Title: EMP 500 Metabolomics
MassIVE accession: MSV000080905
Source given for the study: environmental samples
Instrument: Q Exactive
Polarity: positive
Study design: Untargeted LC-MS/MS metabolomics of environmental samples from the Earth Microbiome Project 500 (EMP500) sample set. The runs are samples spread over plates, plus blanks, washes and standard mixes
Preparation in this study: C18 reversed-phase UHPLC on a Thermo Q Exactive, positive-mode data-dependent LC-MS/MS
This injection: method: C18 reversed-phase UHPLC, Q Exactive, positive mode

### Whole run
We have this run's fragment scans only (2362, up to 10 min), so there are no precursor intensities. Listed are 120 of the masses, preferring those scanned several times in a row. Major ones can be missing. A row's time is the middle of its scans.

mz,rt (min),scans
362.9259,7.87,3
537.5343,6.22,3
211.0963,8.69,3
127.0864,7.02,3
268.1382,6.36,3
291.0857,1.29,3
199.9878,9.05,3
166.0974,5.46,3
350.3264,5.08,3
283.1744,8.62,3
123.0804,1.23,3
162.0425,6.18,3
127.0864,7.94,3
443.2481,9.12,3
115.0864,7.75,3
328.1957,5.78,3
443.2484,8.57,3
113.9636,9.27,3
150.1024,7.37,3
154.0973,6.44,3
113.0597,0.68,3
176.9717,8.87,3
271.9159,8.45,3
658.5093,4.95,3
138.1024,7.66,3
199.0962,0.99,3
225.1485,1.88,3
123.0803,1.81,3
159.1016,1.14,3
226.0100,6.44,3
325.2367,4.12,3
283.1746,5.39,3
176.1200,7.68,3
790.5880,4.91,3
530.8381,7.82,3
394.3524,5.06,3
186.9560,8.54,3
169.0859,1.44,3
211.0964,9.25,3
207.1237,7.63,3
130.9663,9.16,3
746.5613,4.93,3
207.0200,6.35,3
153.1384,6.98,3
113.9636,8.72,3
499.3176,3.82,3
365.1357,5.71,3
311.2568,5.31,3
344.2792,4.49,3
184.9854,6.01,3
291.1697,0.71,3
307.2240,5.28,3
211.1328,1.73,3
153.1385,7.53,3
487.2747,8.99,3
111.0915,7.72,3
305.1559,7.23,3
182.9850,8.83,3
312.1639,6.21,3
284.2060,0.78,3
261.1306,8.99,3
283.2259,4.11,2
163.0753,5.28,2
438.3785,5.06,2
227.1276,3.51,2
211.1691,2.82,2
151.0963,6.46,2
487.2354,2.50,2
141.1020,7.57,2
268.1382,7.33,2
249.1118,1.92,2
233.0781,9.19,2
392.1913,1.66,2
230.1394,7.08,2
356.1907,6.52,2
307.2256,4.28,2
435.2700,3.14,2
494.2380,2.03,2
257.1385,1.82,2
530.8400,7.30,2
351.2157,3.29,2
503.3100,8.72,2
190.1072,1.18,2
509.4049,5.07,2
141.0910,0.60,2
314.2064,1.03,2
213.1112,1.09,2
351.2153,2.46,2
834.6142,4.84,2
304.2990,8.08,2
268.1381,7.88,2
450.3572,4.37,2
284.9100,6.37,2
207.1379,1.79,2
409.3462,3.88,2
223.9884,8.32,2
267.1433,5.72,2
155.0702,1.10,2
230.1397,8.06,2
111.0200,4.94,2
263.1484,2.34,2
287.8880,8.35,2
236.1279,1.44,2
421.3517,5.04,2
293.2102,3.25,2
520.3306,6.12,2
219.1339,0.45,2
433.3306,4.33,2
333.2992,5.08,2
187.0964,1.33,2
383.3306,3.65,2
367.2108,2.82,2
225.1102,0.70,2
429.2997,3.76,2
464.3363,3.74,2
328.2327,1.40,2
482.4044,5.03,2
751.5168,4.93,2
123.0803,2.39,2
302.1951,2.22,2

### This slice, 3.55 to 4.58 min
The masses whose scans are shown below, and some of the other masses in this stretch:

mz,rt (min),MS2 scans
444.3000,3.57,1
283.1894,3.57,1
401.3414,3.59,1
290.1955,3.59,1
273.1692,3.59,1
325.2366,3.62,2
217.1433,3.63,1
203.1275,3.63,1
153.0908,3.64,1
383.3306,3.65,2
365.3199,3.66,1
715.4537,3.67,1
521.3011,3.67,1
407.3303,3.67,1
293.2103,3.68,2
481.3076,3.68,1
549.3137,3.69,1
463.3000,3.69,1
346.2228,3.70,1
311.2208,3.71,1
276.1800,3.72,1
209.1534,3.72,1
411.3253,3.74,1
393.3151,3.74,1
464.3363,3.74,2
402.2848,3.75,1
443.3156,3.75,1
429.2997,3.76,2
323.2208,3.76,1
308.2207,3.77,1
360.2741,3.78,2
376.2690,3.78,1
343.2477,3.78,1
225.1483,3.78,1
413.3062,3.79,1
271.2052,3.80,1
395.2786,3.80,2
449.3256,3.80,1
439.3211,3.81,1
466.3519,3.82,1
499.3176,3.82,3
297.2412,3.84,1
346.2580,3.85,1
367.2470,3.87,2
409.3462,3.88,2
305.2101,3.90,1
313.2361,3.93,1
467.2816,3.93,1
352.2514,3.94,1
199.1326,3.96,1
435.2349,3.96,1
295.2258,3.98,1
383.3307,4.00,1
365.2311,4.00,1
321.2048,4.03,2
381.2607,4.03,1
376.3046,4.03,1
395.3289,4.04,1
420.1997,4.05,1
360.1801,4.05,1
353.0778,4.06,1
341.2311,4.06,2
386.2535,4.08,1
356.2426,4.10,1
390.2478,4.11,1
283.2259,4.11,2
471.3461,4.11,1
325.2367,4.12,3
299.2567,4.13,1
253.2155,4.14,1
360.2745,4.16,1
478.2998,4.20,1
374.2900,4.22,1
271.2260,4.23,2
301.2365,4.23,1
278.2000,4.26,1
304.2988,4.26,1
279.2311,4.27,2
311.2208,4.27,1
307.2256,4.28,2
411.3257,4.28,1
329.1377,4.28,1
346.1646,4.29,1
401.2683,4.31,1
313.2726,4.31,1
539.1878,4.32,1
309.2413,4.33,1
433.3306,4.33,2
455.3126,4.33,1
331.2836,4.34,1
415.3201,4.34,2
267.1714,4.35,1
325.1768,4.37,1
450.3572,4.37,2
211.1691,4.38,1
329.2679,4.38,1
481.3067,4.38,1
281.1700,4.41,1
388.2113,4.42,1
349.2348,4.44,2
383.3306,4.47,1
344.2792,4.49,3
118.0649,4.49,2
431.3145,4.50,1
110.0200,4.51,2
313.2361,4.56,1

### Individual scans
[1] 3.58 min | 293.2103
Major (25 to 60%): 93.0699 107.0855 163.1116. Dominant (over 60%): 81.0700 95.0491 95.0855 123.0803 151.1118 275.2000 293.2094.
Fragments: 275.2000 C18H27O2+, 95.0491 C6H7O+. The ion is C18H29O3+. Class: Fatty Acyls.

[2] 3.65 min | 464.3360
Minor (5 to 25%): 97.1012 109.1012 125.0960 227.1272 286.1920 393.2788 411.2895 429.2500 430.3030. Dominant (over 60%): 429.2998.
Precursor loses H2O + NH3 to 429.2998. Peaks explained: 429.2998 C27H41O4+, 411.2895 C27H39O3+, 393.2788 C27H37O2+, 227.1272 C12H19O4+, 125.0960 C8H13O+, 97.1012 C7H13+. C27H46NO5+; most likely C27H42O5 as [M+NH4]+. No structure assigned. Class: Steroids and steroid derivatives.

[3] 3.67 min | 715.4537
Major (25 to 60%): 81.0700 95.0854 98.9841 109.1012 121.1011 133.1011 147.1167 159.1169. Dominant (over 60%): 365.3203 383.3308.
Candidate ion formulas, none certain: C38H68O10P+, score 0.65; C43H64NaO7+, score 0.12. The first would be C38H67O10P as [M+H]+. If C38H68O10P+: fragments: 383.3308 C27H43O+, 365.3203 C27H41+, 133.1011 C10H13+. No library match.

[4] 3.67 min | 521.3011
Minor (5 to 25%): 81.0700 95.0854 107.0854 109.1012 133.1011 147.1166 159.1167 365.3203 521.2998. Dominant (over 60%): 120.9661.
Low-mass fragments fit 133.1011 C10H13+, 109.1012 C8H13+, 107.0854 C8H11+, 95.0854 C7H11+, 81.0700 C6H9+. Formula: undetermined. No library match.

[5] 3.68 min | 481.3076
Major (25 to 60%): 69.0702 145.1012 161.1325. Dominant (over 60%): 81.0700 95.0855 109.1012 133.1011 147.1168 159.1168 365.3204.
Low-mass fragments fit 159.1168 C12H15+, 133.1011 C10H13+, 109.1012 C8H13+, 95.0855 C7H11+, 81.0700 C6H9+. Candidate ion formulas, none certain: C27H46O5P+, score 0.26. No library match.

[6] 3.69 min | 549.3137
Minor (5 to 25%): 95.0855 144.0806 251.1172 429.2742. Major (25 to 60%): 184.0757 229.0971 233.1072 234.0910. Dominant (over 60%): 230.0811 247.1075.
Low-mass fragments fit 144.0806 C10H10N+, 95.0855 C7H11+. Candidate ion formulas, none certain: C33H45N2O3S+, score 0.12. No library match.

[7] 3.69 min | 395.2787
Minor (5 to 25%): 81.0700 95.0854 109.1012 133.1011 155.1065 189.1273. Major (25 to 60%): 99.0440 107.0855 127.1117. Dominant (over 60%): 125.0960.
Fragment formulas: 133.1011 C10H13+, 127.1117 C8H15O+, 125.0960 C8H13O+, 107.0855 C8H11+, 99.0440 C5H7O2+, 95.0854 C7H11+. The ion is C23H39O5+.

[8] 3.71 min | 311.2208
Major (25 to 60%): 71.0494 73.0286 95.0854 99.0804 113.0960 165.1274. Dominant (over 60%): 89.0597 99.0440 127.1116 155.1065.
Best ion formula, uncertain: C18H31O4+.

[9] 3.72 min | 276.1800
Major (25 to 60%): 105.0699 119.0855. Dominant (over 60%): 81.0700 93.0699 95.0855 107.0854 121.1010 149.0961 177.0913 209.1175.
C13H26NO5+; most likely C13H22O5 as [M+NH4]+. No structure assigned.
Chance of each structure for C13H22O5 [M+NH4]+:
- dimethyl 6-oxoundecanedioate, COC(=O)CCCCC(=O)CCCCC(=O)OC (12%)
- none of these (88%)

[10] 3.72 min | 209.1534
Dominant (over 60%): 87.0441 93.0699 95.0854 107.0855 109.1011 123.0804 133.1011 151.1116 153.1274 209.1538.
Fragment formulas: 153.1274 C10H17O+, 107.0855 C8H11+, 95.0854 C7H11+. The ion is C13H21O2+.

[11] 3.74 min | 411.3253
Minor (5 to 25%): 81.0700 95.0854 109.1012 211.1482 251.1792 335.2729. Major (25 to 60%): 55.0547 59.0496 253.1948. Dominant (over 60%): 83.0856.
Fragment formulas: 253.1948 C19H25+, 251.1792 C19H23+, 83.0856 C6H11+, 81.0700 C6H9+, 59.0496 C3H7O+, 55.0547 C4H7+. C28H43O2+; most likely C28H42O2 as [M+H]+. No structure assigned.
Chance of each structure:
- CC(C=CC(C)C(C)(C)O)C1CCC2C3=CC=C4CC(O)CCC4(C)C3=CCC21C as [M+H]+ (in silico) (13%)
- 1,25-Dihydroxylumisterol(3), CC(C=CC(C)C(C)(C)O)C1CCC2C3=CC=C4CC(O)CC(O)C4(C)C3CCC21C as [M+H-H2O]+ (4%)
- none of these (83%)

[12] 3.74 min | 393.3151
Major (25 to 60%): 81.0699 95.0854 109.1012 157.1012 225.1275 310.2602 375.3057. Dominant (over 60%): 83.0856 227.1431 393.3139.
Comes out with scan 11, and together they fit one molecule, C28H42O2, as [M+H]+ there and [M+H-H2O]+ here. That would make the ion C28H41O+.

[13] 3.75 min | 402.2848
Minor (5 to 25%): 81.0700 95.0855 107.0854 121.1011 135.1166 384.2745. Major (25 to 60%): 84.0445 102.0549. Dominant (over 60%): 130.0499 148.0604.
Fragments: 384.2745 C21H38NO5+, 148.0604 C5H10NO4+, 130.0499 C5H8NO3+, 102.0549 C4H8NO2+, 95.0855 C7H11+, 84.0445 C4H6NO+. C21H40NO6+; most likely C21H39NO6 as [M+H]+. No structure assigned. Class: Carboxylic acids and derivatives.
Chance of each structure for C21H39NO6 [M+H]+:
- 3-hydroxyhexadecanoyl glutamic acid, CCCCCCCCCCCCCC(O)CC(=O)NC(CCC(=O)O)C(=O)O (in silico) (11%)
- 2-(16-hydroxyhexadecanoylamino)pentanedioic acid, O=C(O)CCC(NC(=O)CCCCCCCCCCCCCCCO)C(=O)O (9%)
- none of these (80%)

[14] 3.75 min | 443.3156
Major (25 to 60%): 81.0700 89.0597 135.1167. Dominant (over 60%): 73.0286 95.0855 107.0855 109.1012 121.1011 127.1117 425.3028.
Peaks explained: 127.1117 C8H15O+, 121.1011 C9H13+. The ion is C28H43O4+.

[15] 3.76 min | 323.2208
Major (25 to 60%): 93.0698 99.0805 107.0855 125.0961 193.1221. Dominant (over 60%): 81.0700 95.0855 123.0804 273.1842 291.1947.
Assigned ions: 123.0804 C8H11O+, 107.0855 C8H11+, 95.0855 C7H11+, 81.0700 C6H9+. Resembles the [M+H-H2O]+ spectrum of FA 18:3;O2 (m/z 293.2111); the precursor differs by +CH2O. Ion formula C19H31O4+. The scaffold is a hypothesis.

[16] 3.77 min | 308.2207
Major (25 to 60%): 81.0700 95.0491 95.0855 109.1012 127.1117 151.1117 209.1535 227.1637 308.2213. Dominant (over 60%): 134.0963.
Best ion formula, uncertain: C18H30NO3+.

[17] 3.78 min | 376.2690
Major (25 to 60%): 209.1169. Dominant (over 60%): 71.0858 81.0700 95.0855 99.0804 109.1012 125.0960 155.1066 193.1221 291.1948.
Fragments: 291.1948 C18H27O3+, 125.0960 C8H13O+. C19H38NO6+; most likely C19H34O6 as [M+NH4]+. No structure assigned.

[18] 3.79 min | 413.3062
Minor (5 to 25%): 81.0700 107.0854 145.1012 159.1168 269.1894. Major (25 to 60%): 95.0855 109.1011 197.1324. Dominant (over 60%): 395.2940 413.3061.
Fragments: 395.2940 C27H39O2+, 197.1324 C15H17+. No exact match. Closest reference: trihydroxycholestanoic acid, CC(CCCC(C)C1CCC2C3C(O)CC4CC(O)CCC4(C)C3CC(O)C12C)C(=O)O ([M+H-2H2O]+ 415.3207), shifted by -2.0157 (-H2). Ion formula C27H41O3+. The formula is firmer than the structure.

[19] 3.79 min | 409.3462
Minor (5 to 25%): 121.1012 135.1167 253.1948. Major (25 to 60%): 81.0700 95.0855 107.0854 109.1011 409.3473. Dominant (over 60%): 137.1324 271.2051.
Fragments: 271.2051 C19H27O+, 137.1324 C10H17+, 109.1011 C8H13+, 107.0854 C8H11+, 95.0855 C7H11+, 81.0700 C6H9+. The ion is C29H45O+. Class: Steroids and steroid derivatives.

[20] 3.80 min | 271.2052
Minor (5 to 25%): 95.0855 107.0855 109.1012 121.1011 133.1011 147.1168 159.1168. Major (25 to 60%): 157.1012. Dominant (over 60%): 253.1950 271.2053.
Assigned ions: 253.1950 C19H25+, 157.1012 C12H13+, 147.1168 C11H15+, 133.1011 C10H13+, 109.1012 C8H13+, 95.0855 C7H11+. The ion is C19H27O+. Class: Steroids and steroid derivatives.

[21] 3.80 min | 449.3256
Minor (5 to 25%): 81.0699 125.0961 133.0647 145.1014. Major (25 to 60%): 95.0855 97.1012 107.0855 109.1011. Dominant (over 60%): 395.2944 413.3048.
Assigned product ions: 413.3048 C27H41O3+, 395.2944 C27H39O2+, 109.1011 C8H13+, 107.0855 C8H11+, 97.1012 C7H13+, 95.0855 C7H11+. The ion is C27H45O5+. Class: Steroids and steroid derivatives.

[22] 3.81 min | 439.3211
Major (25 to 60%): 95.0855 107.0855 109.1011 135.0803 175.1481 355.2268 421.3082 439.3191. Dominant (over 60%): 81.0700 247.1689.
Peaks explained: 247.1689 C16H23O2+, 95.0855 C7H11+, 81.0700 C6H9+. Best ion formula, uncertain: C29H43O3+.

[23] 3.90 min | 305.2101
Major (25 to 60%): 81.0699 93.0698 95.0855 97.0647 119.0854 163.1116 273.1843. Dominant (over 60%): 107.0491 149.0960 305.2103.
Assigned ions: 149.0960 C10H13O+, 107.0491 C7H7O+. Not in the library, but it fragments like FA 18:4;O offset by +12.0000 = +C. Likely C19H28O3, observed as [M+H]+. The formula is firmer than the structure.

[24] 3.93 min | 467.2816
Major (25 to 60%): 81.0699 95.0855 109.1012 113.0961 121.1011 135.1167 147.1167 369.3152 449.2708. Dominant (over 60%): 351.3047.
Precursor loses H2O to 449.2708. Low-mass fragments fit 147.1167 C11H15+, 135.1167 C10H15+, 109.1012 C8H13+, 95.0855 C7H11+, 81.0699 C6H9+. Formula: undetermined. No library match. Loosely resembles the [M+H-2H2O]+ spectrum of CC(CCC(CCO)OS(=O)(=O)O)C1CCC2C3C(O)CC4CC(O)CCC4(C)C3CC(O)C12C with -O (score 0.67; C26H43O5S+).

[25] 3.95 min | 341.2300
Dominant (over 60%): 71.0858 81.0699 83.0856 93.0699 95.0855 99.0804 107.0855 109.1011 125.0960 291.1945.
Fragments: 125.0960 C8H13O+, 95.0855 C7H11+. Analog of FA 18:2;O; mass difference +43.9898, +CO2. Likely C19H32O5, observed as [M+H]+. The link is tentative.

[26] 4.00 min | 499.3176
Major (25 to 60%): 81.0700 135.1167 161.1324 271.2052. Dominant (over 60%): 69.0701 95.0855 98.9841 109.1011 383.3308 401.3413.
Precursor loses H3PO4 to 401.3413. Low-mass fragments fit 161.1324 C12H17+, 109.1011 C8H13+, 95.0855 C7H11+, 81.0700 C6H9+, 69.0701 C5H9+. Formula: undetermined. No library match.

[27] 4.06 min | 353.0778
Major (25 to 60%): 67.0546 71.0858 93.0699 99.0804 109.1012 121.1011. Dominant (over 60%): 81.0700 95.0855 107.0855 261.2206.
Fragment formulas: 107.0855 C8H11+, 95.0855 C7H11+, 93.0699 C7H9+, 81.0700 C6H9+. Formula only (level 4): C18H18O5, [M+K]+.

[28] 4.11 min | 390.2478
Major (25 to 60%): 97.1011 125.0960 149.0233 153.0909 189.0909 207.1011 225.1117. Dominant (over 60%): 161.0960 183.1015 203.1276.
C19H36NO7+; most likely C19H32O7 as [M+NH4]+. No structure assigned.

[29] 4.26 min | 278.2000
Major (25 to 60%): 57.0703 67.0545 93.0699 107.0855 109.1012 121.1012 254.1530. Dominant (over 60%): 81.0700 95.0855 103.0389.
Low-mass fragments fit 67.0545 C5H7+, 57.0703 C4H9+. Formula: undetermined. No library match.

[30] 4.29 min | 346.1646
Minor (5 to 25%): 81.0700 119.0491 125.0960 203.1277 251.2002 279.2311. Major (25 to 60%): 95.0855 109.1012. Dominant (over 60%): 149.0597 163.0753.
Assigned product ions: 163.0753 C10H11O2+, 149.0597 C9H9O2+, 119.0491 C8H7O+, 109.1012 C8H13+, 95.0855 C7H11+, 81.0700 C6H9+. C19H24NO5+; most likely C19H20O5 as [M+NH4]+. No structure assigned.
Chance of each structure for C19H20O5 [M+NH4]+:
- 2-(2-benzoyloxyethoxy)ethyl 4-methylbenzoate, Cc1ccc(C(=O)OCCOCCOC(=O)c2ccccc2)cc1 (19%)
- none of these (81%)

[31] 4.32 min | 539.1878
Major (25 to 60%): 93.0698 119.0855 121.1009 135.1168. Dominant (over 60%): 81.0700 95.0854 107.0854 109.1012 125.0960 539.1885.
C27H32NaO10+; most likely C27H32O10 as [M+Na]+. No structure assigned. Class: Benzene and substituted derivatives. This ion alone may not settle the call.

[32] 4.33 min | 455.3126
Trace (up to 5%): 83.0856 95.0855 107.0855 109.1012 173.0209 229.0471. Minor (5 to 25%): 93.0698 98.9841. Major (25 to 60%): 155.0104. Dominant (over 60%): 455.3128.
Best ion formula, uncertain: C29H43O4+. A better scan would help confirm this.

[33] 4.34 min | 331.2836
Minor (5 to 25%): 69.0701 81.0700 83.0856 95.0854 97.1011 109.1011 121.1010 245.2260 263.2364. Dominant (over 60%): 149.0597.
Peaks explained: 263.2364 C18H31O+, 245.2260 C18H29+. C19H39O4+; most likely C19H38O4 as [M+H]+. No structure assigned. Class: Fatty Acyls.
Chance of each structure for C19H38O4 [M+H]+:
- methyl 9,18-dihydroxyoctadecanoate, COC(=O)CCCCCCCC(O)CCCCCCCCCO (14%)
- methyl 10,18-dihydroxyoctadecanoate, COC(=O)CCCCCCCCC(O)CCCCCCCCO (13%)
- methyl 9,10-dihydroxyoctadecanoate, CCCCCCCCC(O)C(O)CCCCCCCC(=O)OC (4%)
- none of these (69%)

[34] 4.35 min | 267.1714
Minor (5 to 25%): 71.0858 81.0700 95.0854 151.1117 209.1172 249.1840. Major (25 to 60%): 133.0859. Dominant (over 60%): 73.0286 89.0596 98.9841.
Tentatively Tributyl phosphate, CCCCOP(=O)(OCCCC)OCCCC (C12H27O4P, [M+H]+). Class: Organic phosphoric acids and derivatives. A better scan would help confirm this.
Chance of each structure for C12H27O4P [M+H]+:
- Tributyl phosphate, CCCCOP(=O)(OCCCC)OCCCC (67%)
- Triisobutyl phosphate, CC(C)COP(=O)(OCC(C)C)OCC(C)C (5%)
- none of these (28%)

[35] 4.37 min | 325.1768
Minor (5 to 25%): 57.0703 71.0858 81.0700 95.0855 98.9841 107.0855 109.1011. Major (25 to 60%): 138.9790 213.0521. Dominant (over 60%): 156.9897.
Fragments: 213.0521 C6H14O6P+, 156.9897 C2H6O6P+, 138.9790 C2H4O5P+, 98.9841 H4O4P+. C14H30O6P+; most likely C14H29O6P as [M+H]+. No structure assigned.

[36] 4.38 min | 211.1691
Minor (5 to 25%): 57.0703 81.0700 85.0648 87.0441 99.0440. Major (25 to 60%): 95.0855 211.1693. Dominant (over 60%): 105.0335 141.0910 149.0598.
Peaks explained: 141.0910 C8H13O2+, 95.0855 C7H11+, 85.0648 C5H9O+, 57.0703 C4H9+. C13H23O2+; most likely C13H22O2 as [M+H]+. No structure assigned.

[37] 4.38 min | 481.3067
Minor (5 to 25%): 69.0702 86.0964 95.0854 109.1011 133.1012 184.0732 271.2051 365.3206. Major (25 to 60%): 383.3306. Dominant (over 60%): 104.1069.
Precursor loses H3PO4 to 383.3306. Low-mass fragments fit 109.1011 C8H13+, 104.1069 C5H14NO+, 95.0854 C7H11+, 86.0964 C5H12N+, 69.0702 C5H9+. Possible markers: 104.1069 (choline). Candidate ion formulas, none certain: C29H41N2O4+, score 0.11. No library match.

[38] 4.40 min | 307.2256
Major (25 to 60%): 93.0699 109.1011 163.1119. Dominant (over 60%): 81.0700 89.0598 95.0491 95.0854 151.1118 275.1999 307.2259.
Assigned product ions: 163.1119 C11H15O+, 151.1118 C10H15O+, 109.1011 C8H13+, 95.0854 C7H11+, 95.0491 C6H7O+, 81.0700 C6H9+. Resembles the [M+H]+ spectrum of FA 18:3;O (m/z 295.2268); the precursor differs by +C. Likely C19H30O3, observed as [M+H]+. The formula is firmer than the structure.

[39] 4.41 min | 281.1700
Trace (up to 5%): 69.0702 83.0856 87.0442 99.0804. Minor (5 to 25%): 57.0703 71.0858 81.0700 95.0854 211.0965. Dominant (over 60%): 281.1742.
Low-mass fragments fit 95.0854 C7H11+, 87.0442 C4H7O2+, 81.0700 C6H9+, 71.0858 C5H11+, 57.0703 C4H9+. Candidate ion formulas, none certain: C11H25N2O6+, score 0.21. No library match.

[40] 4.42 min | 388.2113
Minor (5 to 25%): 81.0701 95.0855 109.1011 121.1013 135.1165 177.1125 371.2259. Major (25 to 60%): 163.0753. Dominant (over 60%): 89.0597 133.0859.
Best ion formula, uncertain: C22H30NO5+. A better scan would help confirm this.

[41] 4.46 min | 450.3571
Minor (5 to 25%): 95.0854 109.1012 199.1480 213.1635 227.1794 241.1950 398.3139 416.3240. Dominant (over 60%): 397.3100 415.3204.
Precursor loses H2O + NH3 to 415.3204. Assigned product ions: 415.3204 C27H43O3+, 397.3100 C27H41O2+, 227.1794 C17H23+, 95.0854 C7H11+. C27H48NO4+; most likely C27H44O4 as [M+NH4]+. No structure assigned. Class: Steroids and steroid derivatives.
Chance of each structure for C27H44O4 [M+NH4]+:
- 3beta,7alpha-Dihydroxy-5-cholestenoate, CC(CCCC(C)C1CCC2C3C(O)C=C4CC(O)CCC4(C)C3CCC12C)C(=O)O (17%)
- CC(CCCC(C)C1CCC2C3=CCC4CC(O)CCC4(C)C3CC(O)C21C)C(=O)O (in silico) (3%)
- none of these (80%)

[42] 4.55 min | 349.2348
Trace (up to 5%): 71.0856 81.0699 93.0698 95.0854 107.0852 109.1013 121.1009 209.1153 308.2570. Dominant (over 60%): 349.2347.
Best ion formula, uncertain: C19H34NaO4+. A better scan would help confirm this.

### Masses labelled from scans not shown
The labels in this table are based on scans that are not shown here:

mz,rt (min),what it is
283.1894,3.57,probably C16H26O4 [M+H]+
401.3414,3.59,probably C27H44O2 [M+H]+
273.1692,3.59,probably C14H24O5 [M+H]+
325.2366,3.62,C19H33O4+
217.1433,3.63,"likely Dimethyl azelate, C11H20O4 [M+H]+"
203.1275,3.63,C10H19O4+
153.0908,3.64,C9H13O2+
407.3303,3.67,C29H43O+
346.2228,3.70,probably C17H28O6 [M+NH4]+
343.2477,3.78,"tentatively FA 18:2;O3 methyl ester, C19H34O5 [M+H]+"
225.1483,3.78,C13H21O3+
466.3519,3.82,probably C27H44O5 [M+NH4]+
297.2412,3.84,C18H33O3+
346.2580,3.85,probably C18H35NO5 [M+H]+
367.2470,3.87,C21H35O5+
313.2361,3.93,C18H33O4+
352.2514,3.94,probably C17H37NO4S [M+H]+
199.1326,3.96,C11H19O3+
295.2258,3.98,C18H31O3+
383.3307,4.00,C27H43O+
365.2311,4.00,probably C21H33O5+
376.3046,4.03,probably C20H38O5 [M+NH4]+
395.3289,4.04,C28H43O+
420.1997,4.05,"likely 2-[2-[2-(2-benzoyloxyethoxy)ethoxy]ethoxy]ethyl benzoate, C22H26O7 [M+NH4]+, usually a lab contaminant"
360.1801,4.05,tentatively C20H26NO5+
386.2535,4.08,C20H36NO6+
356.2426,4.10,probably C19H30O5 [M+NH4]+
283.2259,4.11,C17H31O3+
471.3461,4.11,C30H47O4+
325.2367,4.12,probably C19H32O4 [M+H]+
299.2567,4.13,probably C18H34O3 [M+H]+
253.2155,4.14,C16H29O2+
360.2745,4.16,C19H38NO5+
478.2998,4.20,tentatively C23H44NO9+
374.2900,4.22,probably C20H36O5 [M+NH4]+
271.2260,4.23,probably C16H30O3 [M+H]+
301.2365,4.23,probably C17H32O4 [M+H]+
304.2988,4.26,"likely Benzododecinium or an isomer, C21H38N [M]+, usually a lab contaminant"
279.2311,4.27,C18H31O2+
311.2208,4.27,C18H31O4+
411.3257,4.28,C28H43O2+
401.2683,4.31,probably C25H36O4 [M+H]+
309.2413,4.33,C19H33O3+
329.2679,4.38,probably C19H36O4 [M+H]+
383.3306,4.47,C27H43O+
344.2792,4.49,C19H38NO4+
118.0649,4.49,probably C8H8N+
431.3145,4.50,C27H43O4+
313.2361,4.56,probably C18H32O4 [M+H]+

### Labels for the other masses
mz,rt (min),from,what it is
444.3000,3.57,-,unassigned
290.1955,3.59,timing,probably [M+NH4]+ of the molecule that gives 273.1692 (C14H24O5)
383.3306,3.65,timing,probably [M+H-H2O]+ of the molecule that gives 401.3414 (C27H44O2)
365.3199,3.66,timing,probably [M+H-2H2O]+ of the molecule that gives 401.3414 (C27H44O2)
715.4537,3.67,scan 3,unassigned
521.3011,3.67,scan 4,unassigned
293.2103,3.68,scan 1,C18H29O3+
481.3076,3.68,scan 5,unassigned
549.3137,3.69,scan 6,unassigned
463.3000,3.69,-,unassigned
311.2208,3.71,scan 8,tentatively C18H31O4+
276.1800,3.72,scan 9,probably C13H22O5 [M+NH4]+
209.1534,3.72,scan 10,C13H21O2+
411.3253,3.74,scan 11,probably C28H42O2 [M+H]+
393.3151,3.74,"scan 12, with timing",probably [M+H-H2O]+ of the molecule that gives 411.3253 (C28H42O2)
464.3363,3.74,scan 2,probably C27H42O5 [M+NH4]+
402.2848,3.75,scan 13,probably C21H39NO6 [M+H]+
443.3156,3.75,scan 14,C28H43O4+
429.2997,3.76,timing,probably [M+H-H2O]+ of the molecule that gives 464.3363 (C27H42O5)
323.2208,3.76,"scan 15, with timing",probably [M+H-2H2O]+ of the molecule that gives 376.2690 (C19H34O6)
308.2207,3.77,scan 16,tentatively C18H30NO3+
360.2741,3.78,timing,probably [M+NH4]+ of the molecule that gives 343.2477 (tentatively FA 18:2;O3 methyl ester)
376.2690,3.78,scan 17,probably C19H34O6 [M+NH4]+
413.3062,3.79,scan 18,C27H41O3+
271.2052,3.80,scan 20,C19H27O+
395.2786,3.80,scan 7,C23H39O5+
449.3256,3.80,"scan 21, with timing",probably [M+H]+ of the molecule that gives 466.3519 (C27H44O5)
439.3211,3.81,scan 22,tentatively C29H43O3+
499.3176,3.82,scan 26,unassigned
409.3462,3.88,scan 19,C29H45O+
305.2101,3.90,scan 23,probably C19H28O3 [M+H]+
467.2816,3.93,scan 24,unassigned
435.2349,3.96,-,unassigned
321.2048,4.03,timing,probably [M+H-H2O]+ of the molecule that gives 356.2426 (C19H30O5)
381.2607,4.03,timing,probably [M+Na]+ of the molecule that gives 376.3046 (C20H38O5)
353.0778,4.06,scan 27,probably C18H18O5 [M+K]+
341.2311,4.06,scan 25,probably C19H32O5 [M+H]+
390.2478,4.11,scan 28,probably C19H32O7 [M+NH4]+
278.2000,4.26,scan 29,unassigned
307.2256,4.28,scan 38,probably C19H30O3 [M+H]+
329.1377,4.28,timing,probably [M+H]+ of the molecule that gives 346.1646 (C19H20O5)
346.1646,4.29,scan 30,probably C19H20O5 [M+NH4]+
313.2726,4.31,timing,probably [M+H-H2O]+ of the molecule that gives 331.2836 (C19H38O4)
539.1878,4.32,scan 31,probably C27H32O10 [M+Na]+
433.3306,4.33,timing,probably [M+H]+ of the molecule that gives 450.3572 (C27H44O4)
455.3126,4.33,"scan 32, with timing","tentatively C29H43O4+, though it may just be [M+Na]+ of the molecule that gives 450.3572 (C27H44O4)"
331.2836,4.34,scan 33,probably C19H38O4 [M+H]+
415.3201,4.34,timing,probably [M+H-H2O]+ of the molecule that gives 450.3572 (C27H44O4)
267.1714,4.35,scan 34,"tentatively Tributyl phosphate, C12H27O4P [M+H]+, usually a lab contaminant"
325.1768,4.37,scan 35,probably C14H29O6P [M+H]+
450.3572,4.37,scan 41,probably C27H44O4 [M+NH4]+
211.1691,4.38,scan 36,probably C13H22O2 [M+H]+
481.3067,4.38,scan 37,unassigned
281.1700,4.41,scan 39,unassigned
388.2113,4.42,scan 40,tentatively C22H30NO5+
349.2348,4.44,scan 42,tentatively C19H34NaO4+
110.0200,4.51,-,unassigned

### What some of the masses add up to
- At 3.59 min, 3 masses probably come from one molecule, C27H44O2: 401.3414 [M+H]+, 383.3306 [M+H-H2O]+ and 365.3199 [M+H-2H2O]+.
- At 3.59 min, 2 masses probably come from one molecule, C14H24O5: 273.1692 [M+H]+ and 290.1955 [M+NH4]+.
- At 3.74 min, 2 masses probably come from one molecule, C28H42O2: 411.3253 [M+H]+ and 393.3151 [M+H-H2O]+.
- At 3.74 min, 2 masses probably come from one molecule, C27H42O5: 464.3363 [M+NH4]+ and 429.2997 [M+H-H2O]+.
- At 3.78 min, 2 masses probably come from one molecule, C19H34O6: 376.2690 [M+NH4]+ and 323.2208 [M+H-2H2O]+.
- At 3.78 min, 2 masses probably come from one molecule, tentatively FA 18:2;O3 methyl ester (C19H34O5): 343.2477 [M+H]+ and 360.2741 [M+NH4]+.
- At 3.82 min, 2 masses probably come from one molecule, C27H44O5: 466.3519 [M+NH4]+ and 449.3256 [M+H]+.
- At 4.03 min, 2 masses probably come from one molecule, C20H38O5: 376.3046 [M+NH4]+ and 381.2607 [M+Na]+.
- At 4.10 min, 2 masses probably come from one molecule, C19H30O5: 356.2426 [M+NH4]+ and 321.2048 [M+H-H2O]+.
- At 4.29 min, 2 masses probably come from one molecule, C19H20O5: 346.1646 [M+NH4]+ and 329.1377 [M+H]+.
- At 4.34 min, 2 masses probably come from one molecule, C19H38O4: 331.2836 [M+H]+ and 313.2726 [M+H-H2O]+.
- At 4.37 min, 3 masses probably come from one molecule, C27H44O4: 450.3572 [M+NH4]+, 433.3306 [M+H]+ and 415.3201 [M+H-H2O]+.